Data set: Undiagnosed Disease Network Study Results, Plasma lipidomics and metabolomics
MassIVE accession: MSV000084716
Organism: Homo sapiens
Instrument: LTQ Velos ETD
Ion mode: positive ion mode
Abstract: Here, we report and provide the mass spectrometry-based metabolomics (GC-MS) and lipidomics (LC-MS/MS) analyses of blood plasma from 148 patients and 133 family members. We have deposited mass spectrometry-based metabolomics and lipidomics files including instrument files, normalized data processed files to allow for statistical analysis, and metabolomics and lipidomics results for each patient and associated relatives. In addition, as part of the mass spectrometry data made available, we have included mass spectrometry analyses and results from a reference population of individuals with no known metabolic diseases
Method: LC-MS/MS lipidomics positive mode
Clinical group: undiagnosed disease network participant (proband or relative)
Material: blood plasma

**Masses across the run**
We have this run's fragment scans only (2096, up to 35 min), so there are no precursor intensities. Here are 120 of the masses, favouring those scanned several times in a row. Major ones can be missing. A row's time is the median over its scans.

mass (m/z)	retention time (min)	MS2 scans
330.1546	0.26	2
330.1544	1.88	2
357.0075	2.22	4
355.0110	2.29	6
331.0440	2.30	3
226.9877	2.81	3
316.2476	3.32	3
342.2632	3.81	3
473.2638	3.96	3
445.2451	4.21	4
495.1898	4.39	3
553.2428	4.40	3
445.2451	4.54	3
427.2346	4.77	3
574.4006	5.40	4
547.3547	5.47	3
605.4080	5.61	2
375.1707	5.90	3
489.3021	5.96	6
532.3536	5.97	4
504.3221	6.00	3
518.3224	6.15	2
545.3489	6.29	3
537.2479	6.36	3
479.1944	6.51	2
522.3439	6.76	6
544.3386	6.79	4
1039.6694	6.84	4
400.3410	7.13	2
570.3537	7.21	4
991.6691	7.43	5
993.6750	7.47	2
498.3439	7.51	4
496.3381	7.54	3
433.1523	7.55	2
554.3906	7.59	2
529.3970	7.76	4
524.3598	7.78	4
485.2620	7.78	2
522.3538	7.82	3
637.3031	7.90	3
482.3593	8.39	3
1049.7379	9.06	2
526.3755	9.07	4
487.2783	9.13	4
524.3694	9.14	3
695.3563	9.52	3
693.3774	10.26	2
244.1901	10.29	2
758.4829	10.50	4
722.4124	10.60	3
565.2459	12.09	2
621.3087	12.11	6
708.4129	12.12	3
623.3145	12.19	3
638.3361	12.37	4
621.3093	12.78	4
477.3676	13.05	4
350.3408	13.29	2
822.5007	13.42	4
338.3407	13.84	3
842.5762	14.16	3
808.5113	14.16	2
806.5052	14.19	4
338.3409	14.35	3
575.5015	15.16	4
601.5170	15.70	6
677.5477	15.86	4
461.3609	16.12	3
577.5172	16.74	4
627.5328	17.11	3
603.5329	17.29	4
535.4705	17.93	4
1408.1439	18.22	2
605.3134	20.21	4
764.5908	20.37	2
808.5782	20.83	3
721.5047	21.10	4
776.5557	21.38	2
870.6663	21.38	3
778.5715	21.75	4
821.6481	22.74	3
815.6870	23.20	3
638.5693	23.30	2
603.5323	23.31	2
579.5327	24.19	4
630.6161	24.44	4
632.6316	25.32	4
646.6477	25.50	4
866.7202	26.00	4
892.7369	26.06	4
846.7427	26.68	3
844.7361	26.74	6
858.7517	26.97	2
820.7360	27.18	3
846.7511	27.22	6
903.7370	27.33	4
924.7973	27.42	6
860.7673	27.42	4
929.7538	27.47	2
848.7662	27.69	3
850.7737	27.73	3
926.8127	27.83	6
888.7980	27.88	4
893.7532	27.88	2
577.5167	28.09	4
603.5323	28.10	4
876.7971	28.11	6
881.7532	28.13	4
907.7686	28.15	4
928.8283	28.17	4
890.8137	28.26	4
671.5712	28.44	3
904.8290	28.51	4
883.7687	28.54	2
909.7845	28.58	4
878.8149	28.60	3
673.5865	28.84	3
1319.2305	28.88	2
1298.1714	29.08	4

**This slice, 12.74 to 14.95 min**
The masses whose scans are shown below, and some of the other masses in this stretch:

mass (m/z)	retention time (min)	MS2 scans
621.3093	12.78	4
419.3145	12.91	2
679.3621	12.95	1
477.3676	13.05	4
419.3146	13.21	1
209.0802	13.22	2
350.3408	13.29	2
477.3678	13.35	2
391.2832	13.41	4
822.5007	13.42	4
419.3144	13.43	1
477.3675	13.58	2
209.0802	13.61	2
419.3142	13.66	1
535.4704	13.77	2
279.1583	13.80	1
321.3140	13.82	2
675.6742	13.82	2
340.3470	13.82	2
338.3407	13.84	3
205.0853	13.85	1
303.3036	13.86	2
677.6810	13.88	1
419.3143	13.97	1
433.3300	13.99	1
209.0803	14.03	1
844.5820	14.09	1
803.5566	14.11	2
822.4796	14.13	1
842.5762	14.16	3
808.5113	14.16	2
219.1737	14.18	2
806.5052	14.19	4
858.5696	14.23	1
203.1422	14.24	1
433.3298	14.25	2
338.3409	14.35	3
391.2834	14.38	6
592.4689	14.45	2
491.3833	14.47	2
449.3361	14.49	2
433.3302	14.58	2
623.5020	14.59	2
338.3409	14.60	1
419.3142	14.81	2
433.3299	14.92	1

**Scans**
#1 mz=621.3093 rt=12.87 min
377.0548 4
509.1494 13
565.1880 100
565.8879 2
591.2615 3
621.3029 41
Ion formula C33H51O7P2+; adduct and structure open. This scan alone may not settle the call. Some main peaks are unassigned, so the spectrum may be mixed.

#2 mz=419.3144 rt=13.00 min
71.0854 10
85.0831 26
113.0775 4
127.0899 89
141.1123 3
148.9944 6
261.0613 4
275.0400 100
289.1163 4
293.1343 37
Tentative composition C26H43O4+. This scan alone may not settle the call. Some main peaks are unassigned, so the spectrum may be mixed.

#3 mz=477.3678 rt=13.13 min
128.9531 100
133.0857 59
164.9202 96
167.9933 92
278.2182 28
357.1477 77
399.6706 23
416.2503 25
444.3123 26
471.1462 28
Low-mass fragments fit 133.0857 C6H13O3+. No confident formula. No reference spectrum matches.

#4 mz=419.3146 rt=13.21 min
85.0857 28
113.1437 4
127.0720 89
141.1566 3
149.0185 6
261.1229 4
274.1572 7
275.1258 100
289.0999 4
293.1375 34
Ion formula C26H43O4+; adduct and structure open. This scan alone may not settle the call. Some main peaks are unassigned, so the spectrum may be mixed.

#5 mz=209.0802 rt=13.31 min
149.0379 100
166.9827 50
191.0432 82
Tentative composition C11H13O4+. This scan alone may not settle the call. Some main peaks are unassigned, so the spectrum may be mixed.

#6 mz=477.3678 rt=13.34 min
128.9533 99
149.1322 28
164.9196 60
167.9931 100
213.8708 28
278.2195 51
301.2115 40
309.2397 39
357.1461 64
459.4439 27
Low-mass fragments fit 149.1322 C11H17+. No confident formula. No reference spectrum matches.

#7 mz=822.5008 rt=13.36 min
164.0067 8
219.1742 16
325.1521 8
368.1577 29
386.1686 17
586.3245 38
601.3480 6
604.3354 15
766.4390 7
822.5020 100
Likely formula C48H69N3O7 ([M+Na]+, ion C48H69N3NaO7+).
Candidates for C48H69N3O7 [M+Na]+, with the chance of each:
  CC(C)(C)c1cc(Cn2c(=O)n(Cc3cc(C(C)(C)C)c(O)c(C(C)(C)C)c3)c(=O)n(Cc3cc(C(C)(C)C)c(O)c(C(C)(C)CO)c3)c2=O)cc(C(C)(C)C)c1O (in silico) 0.07
  CC(C)(C)c1cc(Cn2c(=O)n(Cc3cc(C(C)(C)C)c(O)c(C(C)(C)C)c3)c(=O)n(C(O)c3cc(C(C)(C)C)c(O)c(C(C)(C)C)c3)c2=O)cc(C(C)(C)C)c1O (in silico) 0.04
  CC(C)(C)c1cc(Cn2c(=O)n(Cc3cc(C(C)(C)C)c(O)c(C(C)(C)C)c3)c(=O)n(Cc3cc(C(C)(C)C)c(O)c(C(C)(C)C)c3O)c2=O)cc(C(C)(C)C)c1O (in silico) 0.04
  something else 0.85
Annotated peaks:
  822.5020 = C48H69N3NaO7+ (precursor)
  766.4390 = C44H61N3NaO7+ loss of C4H8
  601.3480 = C36H50NaO6+
  386.1686 = C18H25N3NaO5+
  368.1577 = C18H23N3NaO4+
  325.1521 = C17H22N2NaO3+
  219.1742 = C15H23O+
  164.0067 = C4H3N3NaO3+

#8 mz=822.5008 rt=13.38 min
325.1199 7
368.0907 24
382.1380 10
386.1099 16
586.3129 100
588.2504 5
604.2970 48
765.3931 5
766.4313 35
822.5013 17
Likely formula C48H69N3O7 ([M+Na]+, ion C48H69N3NaO7+). This scan alone may not settle the call.
Candidates for C48H69N3O7 [M+Na]+, with the chance of each:
  CC(C)(C)c1cc(Cn2c(=O)n(Cc3cc(C(C)(C)C)c(O)c(C(C)(C)C)c3)c(=O)n(Cc3cc(C(C)(C)C)c(O)c(C(C)(C)CO)c3)c2=O)cc(C(C)(C)C)c1O (in silico) 0.05
  CC(C)(C)c1cc(Cn2c(=O)n(Cc3cc(C(C)(C)C)c(O)c(C(C)(C)C)c3)c(=O)n(C(O)c3cc(C(C)(C)C)c(O)c(C(C)(C)C)c3)c2=O)cc(C(C)(C)C)c1O (in silico) 0.03
  CC(C)(C)c1cc(Cn2c(=O)n(Cc3cc(C(C)(C)C)c(O)c(C(C)(C)C)c3)c(=O)n(Cc3cc(C(C)(C)C)c(O)c(C(C)(C)C)c3O)c2=O)cc(C(C)(C)C)c1O (in silico) 0.03
  something else 0.89
Annotated peaks:
  822.5013 = C48H69N3NaO7+ (precursor)
  604.2970 = C32H43N3NaO7+
  386.1099 = C20H17N3NaO4+
  368.0907 = C23H14NO4+
  325.1199 = C21H18NaO2+

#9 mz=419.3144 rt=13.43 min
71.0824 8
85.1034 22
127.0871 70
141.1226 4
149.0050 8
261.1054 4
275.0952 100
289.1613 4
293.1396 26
Ion formula C26H43O4+; adduct and structure open. This scan alone may not settle the call. Some main peaks are unassigned, so the spectrum may be mixed.

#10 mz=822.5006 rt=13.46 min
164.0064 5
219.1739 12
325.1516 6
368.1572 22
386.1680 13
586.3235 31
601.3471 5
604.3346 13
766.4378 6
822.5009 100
Likely formula C48H69N3O7 ([M+Na]+, ion C48H69N3NaO7+).
Candidates for C48H69N3O7 [M+Na]+, with the chance of each:
  CC(C)(C)c1cc(Cn2c(=O)n(Cc3cc(C(C)(C)C)c(O)c(C(C)(C)C)c3)c(=O)n(Cc3cc(C(C)(C)C)c(O)c(C(C)(C)CO)c3)c2=O)cc(C(C)(C)C)c1O (in silico) 0.07
  CC(C)(C)c1cc(Cn2c(=O)n(Cc3cc(C(C)(C)C)c(O)c(C(C)(C)C)c3)c(=O)n(C(O)c3cc(C(C)(C)C)c(O)c(C(C)(C)C)c3)c2=O)cc(C(C)(C)C)c1O (in silico) 0.04
  CC(C)(C)c1cc(Cn2c(=O)n(Cc3cc(C(C)(C)C)c(O)c(C(C)(C)C)c3)c(=O)n(Cc3cc(C(C)(C)C)c(O)c(C(C)(C)C)c3O)c2=O)cc(C(C)(C)C)c1O (in silico) 0.04
  something else 0.85
Annotated peaks:
  822.5009 = C48H69N3NaO7+ (precursor)
  766.4378 = C44H61N3NaO7+ loss of C4H8
  586.3235 = C33H45N3NaO5+
  386.1680 = C18H25N3NaO5+
  368.1572 = C18H23N3NaO4+
  325.1516 = C17H22N2NaO3+
  219.1739 = C15H23O+
  164.0064 = C4H3N3NaO3+

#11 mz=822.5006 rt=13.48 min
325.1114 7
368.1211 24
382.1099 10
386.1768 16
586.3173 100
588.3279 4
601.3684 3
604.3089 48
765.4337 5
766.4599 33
Likely formula C48H69N3O7 ([M+Na]+, ion C48H69N3NaO7+). This scan alone may not settle the call.
Candidates for C48H69N3O7 [M+Na]+, with the chance of each:
  CC(C)(C)c1cc(Cn2c(=O)n(Cc3cc(C(C)(C)C)c(O)c(C(C)(C)C)c3)c(=O)n(Cc3cc(C(C)(C)C)c(O)c(C(C)(C)CO)c3)c2=O)cc(C(C)(C)C)c1O (in silico) 0.05
  CC(C)(C)c1cc(Cn2c(=O)n(Cc3cc(C(C)(C)C)c(O)c(C(C)(C)C)c3)c(=O)n(C(O)c3cc(C(C)(C)C)c(O)c(C(C)(C)C)c3)c2=O)cc(C(C)(C)C)c1O (in silico) 0.03
  CC(C)(C)c1cc(Cn2c(=O)n(Cc3cc(C(C)(C)C)c(O)c(C(C)(C)C)c3)c(=O)n(Cc3cc(C(C)(C)C)c(O)c(C(C)(C)C)c3O)c2=O)cc(C(C)(C)C)c1O (in silico) 0.03
  something else 0.89
Annotated peaks:
  604.3089 = C33H45N2NaO7+•
  588.3279 = C34H47NNaO6+
  586.3173 = C36H44NO6+
  386.1768 = C28H22N2+•
  368.1211 = C17H19N3NaO5+

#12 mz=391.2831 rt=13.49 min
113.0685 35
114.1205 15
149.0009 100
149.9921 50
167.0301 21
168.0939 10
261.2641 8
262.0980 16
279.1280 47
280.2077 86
Tentative composition C24H39O4+. This scan alone may not settle the call. Some main peaks are unassigned, so the spectrum may be mixed.

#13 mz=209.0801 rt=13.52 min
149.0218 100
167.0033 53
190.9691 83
Tentative composition C11H13O4+. This scan alone may not settle the call. Some main peaks are unassigned, so the spectrum may be mixed.

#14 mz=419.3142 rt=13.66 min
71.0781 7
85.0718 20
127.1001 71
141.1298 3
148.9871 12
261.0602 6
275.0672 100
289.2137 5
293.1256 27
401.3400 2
Ion formula C26H43O4+; adduct and structure open. This scan alone may not settle the call. Some main peaks are unassigned, so the spectrum may be mixed.

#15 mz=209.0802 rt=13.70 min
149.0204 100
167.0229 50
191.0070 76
Tentative composition C11H13O4+. Some main peaks are unassigned, so the spectrum may be mixed.

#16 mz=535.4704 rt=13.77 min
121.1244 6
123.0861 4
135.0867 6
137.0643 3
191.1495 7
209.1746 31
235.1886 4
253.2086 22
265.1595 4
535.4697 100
Ion formula C34H63O4+; adduct and structure open. This scan alone may not settle the call.

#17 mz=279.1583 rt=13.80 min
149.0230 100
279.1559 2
Likely formula C16H22O4 ([M+H]+, ion C16H23O4+). Class: Benzene and substituted derivatives.
Candidates for C16H22O4 [M+H]+, with the chance of each:
  Dibutyl phthalate, CCCCOC(=O)c1ccccc1C(=O)OCCCC 0.27
  Diisobutyl phthalate, CC(C)COC(=O)c1ccccc1C(=O)OCC(C)C 0.07
  Octyl hydrogen phthalate, CCCCCCCCOC(=O)c1ccccc1C(=O)O 0.06
  something else 0.60
Annotated peaks:
  279.1559 = C16H23O4+ (precursor)
  149.0230 = C8H5O3+ loss of C8H18O

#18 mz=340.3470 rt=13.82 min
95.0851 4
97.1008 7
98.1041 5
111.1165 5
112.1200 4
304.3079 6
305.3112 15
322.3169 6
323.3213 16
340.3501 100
Neutral losses: NH3 to 323.3213, H2O + NH3 to 305.3112. Low-mass fragments fit 111.1165 C8H15+, 97.1008 C7H13+, 95.0851 C7H11+. No confident formula. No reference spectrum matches.

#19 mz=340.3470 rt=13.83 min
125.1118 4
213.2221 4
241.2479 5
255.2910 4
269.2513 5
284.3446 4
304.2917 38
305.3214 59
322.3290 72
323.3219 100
Tentative composition C22H44NO+. What was isolated is the M+2 isotope of that ion.

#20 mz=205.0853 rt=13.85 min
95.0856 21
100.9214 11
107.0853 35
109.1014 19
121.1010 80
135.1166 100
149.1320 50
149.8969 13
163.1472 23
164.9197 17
Ion formula C12H13O3+; adduct and structure open. This scan alone may not settle the call.

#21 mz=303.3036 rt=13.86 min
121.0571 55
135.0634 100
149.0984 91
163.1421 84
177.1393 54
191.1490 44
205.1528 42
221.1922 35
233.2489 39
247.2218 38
Ion formula C22H39+; adduct and structure open. This scan alone may not settle the call. Some main peaks are unassigned, so the spectrum may be mixed.

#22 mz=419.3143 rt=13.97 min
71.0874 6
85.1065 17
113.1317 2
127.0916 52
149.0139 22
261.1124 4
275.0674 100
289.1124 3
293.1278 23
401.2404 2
Ion formula C26H43O4+; adduct and structure open. This scan alone may not settle the call. Some main peaks are unassigned, so the spectrum may be mixed.

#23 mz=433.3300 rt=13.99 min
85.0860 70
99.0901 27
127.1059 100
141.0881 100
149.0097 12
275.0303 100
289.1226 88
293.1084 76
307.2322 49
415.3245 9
Tentative composition C27H45O4+. This scan alone may not settle the call. Some main peaks are unassigned, so the spectrum may be mixed.

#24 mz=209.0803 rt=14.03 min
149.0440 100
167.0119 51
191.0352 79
Tentative composition C11H13O4+. This scan alone may not settle the call. Some main peaks are unassigned, so the spectrum may be mixed.

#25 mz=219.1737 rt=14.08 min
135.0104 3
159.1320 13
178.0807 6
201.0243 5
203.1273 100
Tentative composition C15H23O+. Some main peaks are unassigned, so the spectrum may be mixed.

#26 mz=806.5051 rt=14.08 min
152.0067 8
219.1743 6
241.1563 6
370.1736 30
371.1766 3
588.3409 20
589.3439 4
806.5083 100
[M+Na]+ of C48H69N3O6; a weak lead is CC(C)Cc1cc(Cn2c(=O)n(Cc3cc(CC(C)C)c(O)c(C(C)(C)C)c3)c(=O)n(Cc3cc(CC(C)C)c(O)c(C(C)(C)C)c3)c2=O)cc(C(C)(C)C)c1O or something close to it. Class: Benzene and substituted derivatives.
Annotated peaks:
  806.5083 = C48H69N3NaO6+ (precursor)
  370.1736 = C18H25N3NaO4+
  241.1563 = C15H22NaO+
  219.1743 = C15H23O+
  152.0067 = C3H3N3NaO3+

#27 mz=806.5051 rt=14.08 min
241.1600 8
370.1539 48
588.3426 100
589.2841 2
Likely formula C48H69N3O6 ([M+Na]+, ion C48H69N3NaO6+). Class: Benzene and substituted derivatives. This scan alone may not settle the call.
Annotated peaks:
  370.1539 = C23H20N3O2+

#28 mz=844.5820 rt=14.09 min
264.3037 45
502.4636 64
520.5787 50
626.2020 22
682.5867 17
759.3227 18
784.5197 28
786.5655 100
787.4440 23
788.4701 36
Tentative composition C49H83NO8P+. This scan alone may not settle the call. Some main peaks are unassigned, so the spectrum may be mixed.

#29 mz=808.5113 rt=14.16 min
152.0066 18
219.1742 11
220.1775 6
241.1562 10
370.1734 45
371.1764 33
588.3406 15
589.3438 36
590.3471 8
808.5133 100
Tentative composition C48H69N3NaO6+. What was isolated is the M+2 isotope of that ion.

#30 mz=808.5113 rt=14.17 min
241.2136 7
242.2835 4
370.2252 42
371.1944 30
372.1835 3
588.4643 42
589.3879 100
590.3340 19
Tentative composition C48H69N3NaO6+. What was isolated is the M+2 isotope of that ion.

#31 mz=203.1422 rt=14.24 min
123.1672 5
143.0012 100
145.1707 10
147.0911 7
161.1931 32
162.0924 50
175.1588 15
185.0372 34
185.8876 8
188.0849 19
Tentative composition C14H19O+. Possibly formed in the source. Some main peaks are unassigned, so the spectrum may be mixed.

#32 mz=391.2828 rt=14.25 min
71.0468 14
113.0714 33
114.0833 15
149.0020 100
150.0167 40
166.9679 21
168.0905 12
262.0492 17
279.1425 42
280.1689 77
Tentative composition C24H39O4+. This scan alone may not settle the call. Some main peaks are unassigned, so the spectrum may be mixed.

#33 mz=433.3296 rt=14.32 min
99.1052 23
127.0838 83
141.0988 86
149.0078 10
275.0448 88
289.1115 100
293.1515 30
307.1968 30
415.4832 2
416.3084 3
Tentative composition C27H45O4+. This scan alone may not settle the call. Some main peaks are unassigned, so the spectrum may be mixed.

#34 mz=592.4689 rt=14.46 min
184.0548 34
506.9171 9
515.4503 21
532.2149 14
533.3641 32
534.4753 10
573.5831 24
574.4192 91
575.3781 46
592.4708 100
Ion formula C32H67NO6P+; adduct and structure open. This scan alone may not settle the call. Some main peaks are unassigned, so the spectrum may be mixed.

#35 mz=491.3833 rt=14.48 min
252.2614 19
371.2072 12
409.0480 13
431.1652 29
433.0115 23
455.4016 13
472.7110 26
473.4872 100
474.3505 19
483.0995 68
Tentative composition C29H51N2O4+. This scan alone may not settle the call. Some main peaks are unassigned, so the spectrum may be mixed.

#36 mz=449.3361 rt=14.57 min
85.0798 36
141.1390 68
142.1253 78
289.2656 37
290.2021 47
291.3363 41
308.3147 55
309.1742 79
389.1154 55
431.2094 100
Tentative composition C26H45N2O4+. This scan alone may not settle the call. Some main peaks are unassigned, so the spectrum may be mixed.

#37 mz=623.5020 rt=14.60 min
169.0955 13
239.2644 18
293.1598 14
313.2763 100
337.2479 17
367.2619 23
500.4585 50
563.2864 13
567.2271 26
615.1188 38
Ion formula C41H67O4+; adduct and structure open. This scan alone may not settle the call.

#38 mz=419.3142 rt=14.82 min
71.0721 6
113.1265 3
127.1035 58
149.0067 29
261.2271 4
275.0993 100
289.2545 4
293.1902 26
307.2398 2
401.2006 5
Ion formula C26H43O4+; adduct and structure open. This scan alone may not settle the call. Some main peaks are unassigned, so the spectrum may be mixed.

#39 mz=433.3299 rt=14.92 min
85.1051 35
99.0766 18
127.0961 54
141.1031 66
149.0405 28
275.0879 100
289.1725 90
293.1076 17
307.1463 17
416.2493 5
Tentative composition C27H45O4+. This scan alone may not settle the call. Some main peaks are unassigned, so the spectrum may be mixed.

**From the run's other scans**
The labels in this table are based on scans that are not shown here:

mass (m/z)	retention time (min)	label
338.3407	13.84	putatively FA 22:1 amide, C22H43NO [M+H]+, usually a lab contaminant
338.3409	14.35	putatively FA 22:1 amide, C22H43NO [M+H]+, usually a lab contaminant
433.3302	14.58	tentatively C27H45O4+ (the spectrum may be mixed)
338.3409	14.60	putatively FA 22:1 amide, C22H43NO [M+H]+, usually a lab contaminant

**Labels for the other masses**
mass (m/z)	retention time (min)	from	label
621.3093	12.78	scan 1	probably C33H51O7P2+ (the spectrum may be mixed)
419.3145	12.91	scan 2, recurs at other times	tentatively C26H43O4+ (the spectrum may be mixed) (perhaps background, or a peak's tail)
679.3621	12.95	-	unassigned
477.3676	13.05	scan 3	unassigned
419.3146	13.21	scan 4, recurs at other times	probably C26H43O4+ (the spectrum may be mixed) (perhaps background, or a peak's tail)
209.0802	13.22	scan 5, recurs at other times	tentatively C11H13O4+ (the spectrum may be mixed) (perhaps background, or a peak's tail)
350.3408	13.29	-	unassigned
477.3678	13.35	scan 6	unassigned
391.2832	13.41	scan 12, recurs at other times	tentatively C24H39O4+ (the spectrum may be mixed) (perhaps background, or a peak's tail)
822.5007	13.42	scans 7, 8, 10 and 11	probably C48H69N3O7 [M+Na]+
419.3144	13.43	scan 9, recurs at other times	probably C26H43O4+ (the spectrum may be mixed) (perhaps background, or a peak's tail)
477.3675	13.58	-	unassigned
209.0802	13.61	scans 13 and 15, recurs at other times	tentatively C11H13O4+ (the spectrum may be mixed) (perhaps background, or a peak's tail)
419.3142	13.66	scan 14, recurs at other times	probably C26H43O4+ (the spectrum may be mixed) (perhaps background, or a peak's tail)
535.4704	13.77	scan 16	probably C34H63O4+
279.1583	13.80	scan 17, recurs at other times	probably C16H22O4 [M+H]+ (perhaps background, or a peak's tail)
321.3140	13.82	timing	probably [M+H-NH3]+ of the molecule that gives 338.3407 (putatively FA 22:1 amide), usually a lab contaminant
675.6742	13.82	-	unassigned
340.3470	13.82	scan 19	perhaps an isotope peak of C22H44NO+
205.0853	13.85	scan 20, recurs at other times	probably C12H13O3+ (perhaps background, or a peak's tail)
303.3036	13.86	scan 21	probably C22H39+ (the spectrum may be mixed)
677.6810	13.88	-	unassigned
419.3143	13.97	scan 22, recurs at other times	probably C26H43O4+ (the spectrum may be mixed) (perhaps background, or a peak's tail)
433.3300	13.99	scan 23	tentatively C27H45O4+ (the spectrum may be mixed)
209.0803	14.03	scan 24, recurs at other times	tentatively C11H13O4+ (the spectrum may be mixed) (perhaps background, or a peak's tail)
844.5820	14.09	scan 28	tentatively C49H83NO8P+ (the spectrum may be mixed)
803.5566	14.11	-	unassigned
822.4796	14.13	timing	probably [M+K]+ of the molecule that gives 806.5052 (C48H69N3O6), usually a lab contaminant
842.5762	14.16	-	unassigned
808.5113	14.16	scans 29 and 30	perhaps an isotope peak of C48H69N3NaO6+
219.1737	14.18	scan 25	tentatively C15H23O+ (the spectrum may be mixed)
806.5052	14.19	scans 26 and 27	tentatively CC(C)Cc1cc(Cn2c(=O)n(Cc3cc(CC(C)C)c(O)c(C(C)(C)C)c3)c(=O)n(Cc3cc(CC(C)C)c(O)c(C(C)(C)C)c3)c2=O)cc(C(C)(C)C)c1O or an isomer, C48H69N3O6 [M+Na]+, usually a lab contaminant
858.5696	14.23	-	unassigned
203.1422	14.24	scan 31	tentatively C14H19O+ (the spectrum may be mixed)
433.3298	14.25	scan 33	tentatively C27H45O4+ (the spectrum may be mixed)
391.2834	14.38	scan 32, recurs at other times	tentatively C24H39O4+ (the spectrum may be mixed) (perhaps background, or a peak's tail)
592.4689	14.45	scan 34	probably C32H67NO6P+ (the spectrum may be mixed)
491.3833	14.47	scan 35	tentatively C29H51N2O4+ (the spectrum may be mixed)
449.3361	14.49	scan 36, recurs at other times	tentatively C26H45N2O4+ (the spectrum may be mixed) (perhaps background, or a peak's tail)
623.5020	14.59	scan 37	probably C41H67O4+
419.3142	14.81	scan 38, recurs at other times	probably C26H43O4+ (the spectrum may be mixed) (perhaps background, or a peak's tail)
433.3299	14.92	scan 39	tentatively C27H45O4+ (the spectrum may be mixed)

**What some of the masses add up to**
- At 13.84 min, 2 masses probably come from one molecule, putatively FA 22:1 amide (C22H43NO), usually a lab contaminant: 338.3407 [M+H]+ and 321.3140 [M+H-NH3]+.
- At 14.19 min, 2 masses probably come from one molecule, tentatively CC(C)Cc1cc(Cn2c(=O)n(Cc3cc(CC(C)C)c(O)c(C(C)(C)C)c3)c(=O)n(Cc3cc(CC(C)C)c(O)c(C(C)(C)C)c3)c2=O)cc(C(C)(C)C)c1O or an isomer (C48H69N3O6), usually a lab contaminant: 806.5052 [M+Na]+ and 822.4796 [M+K]+.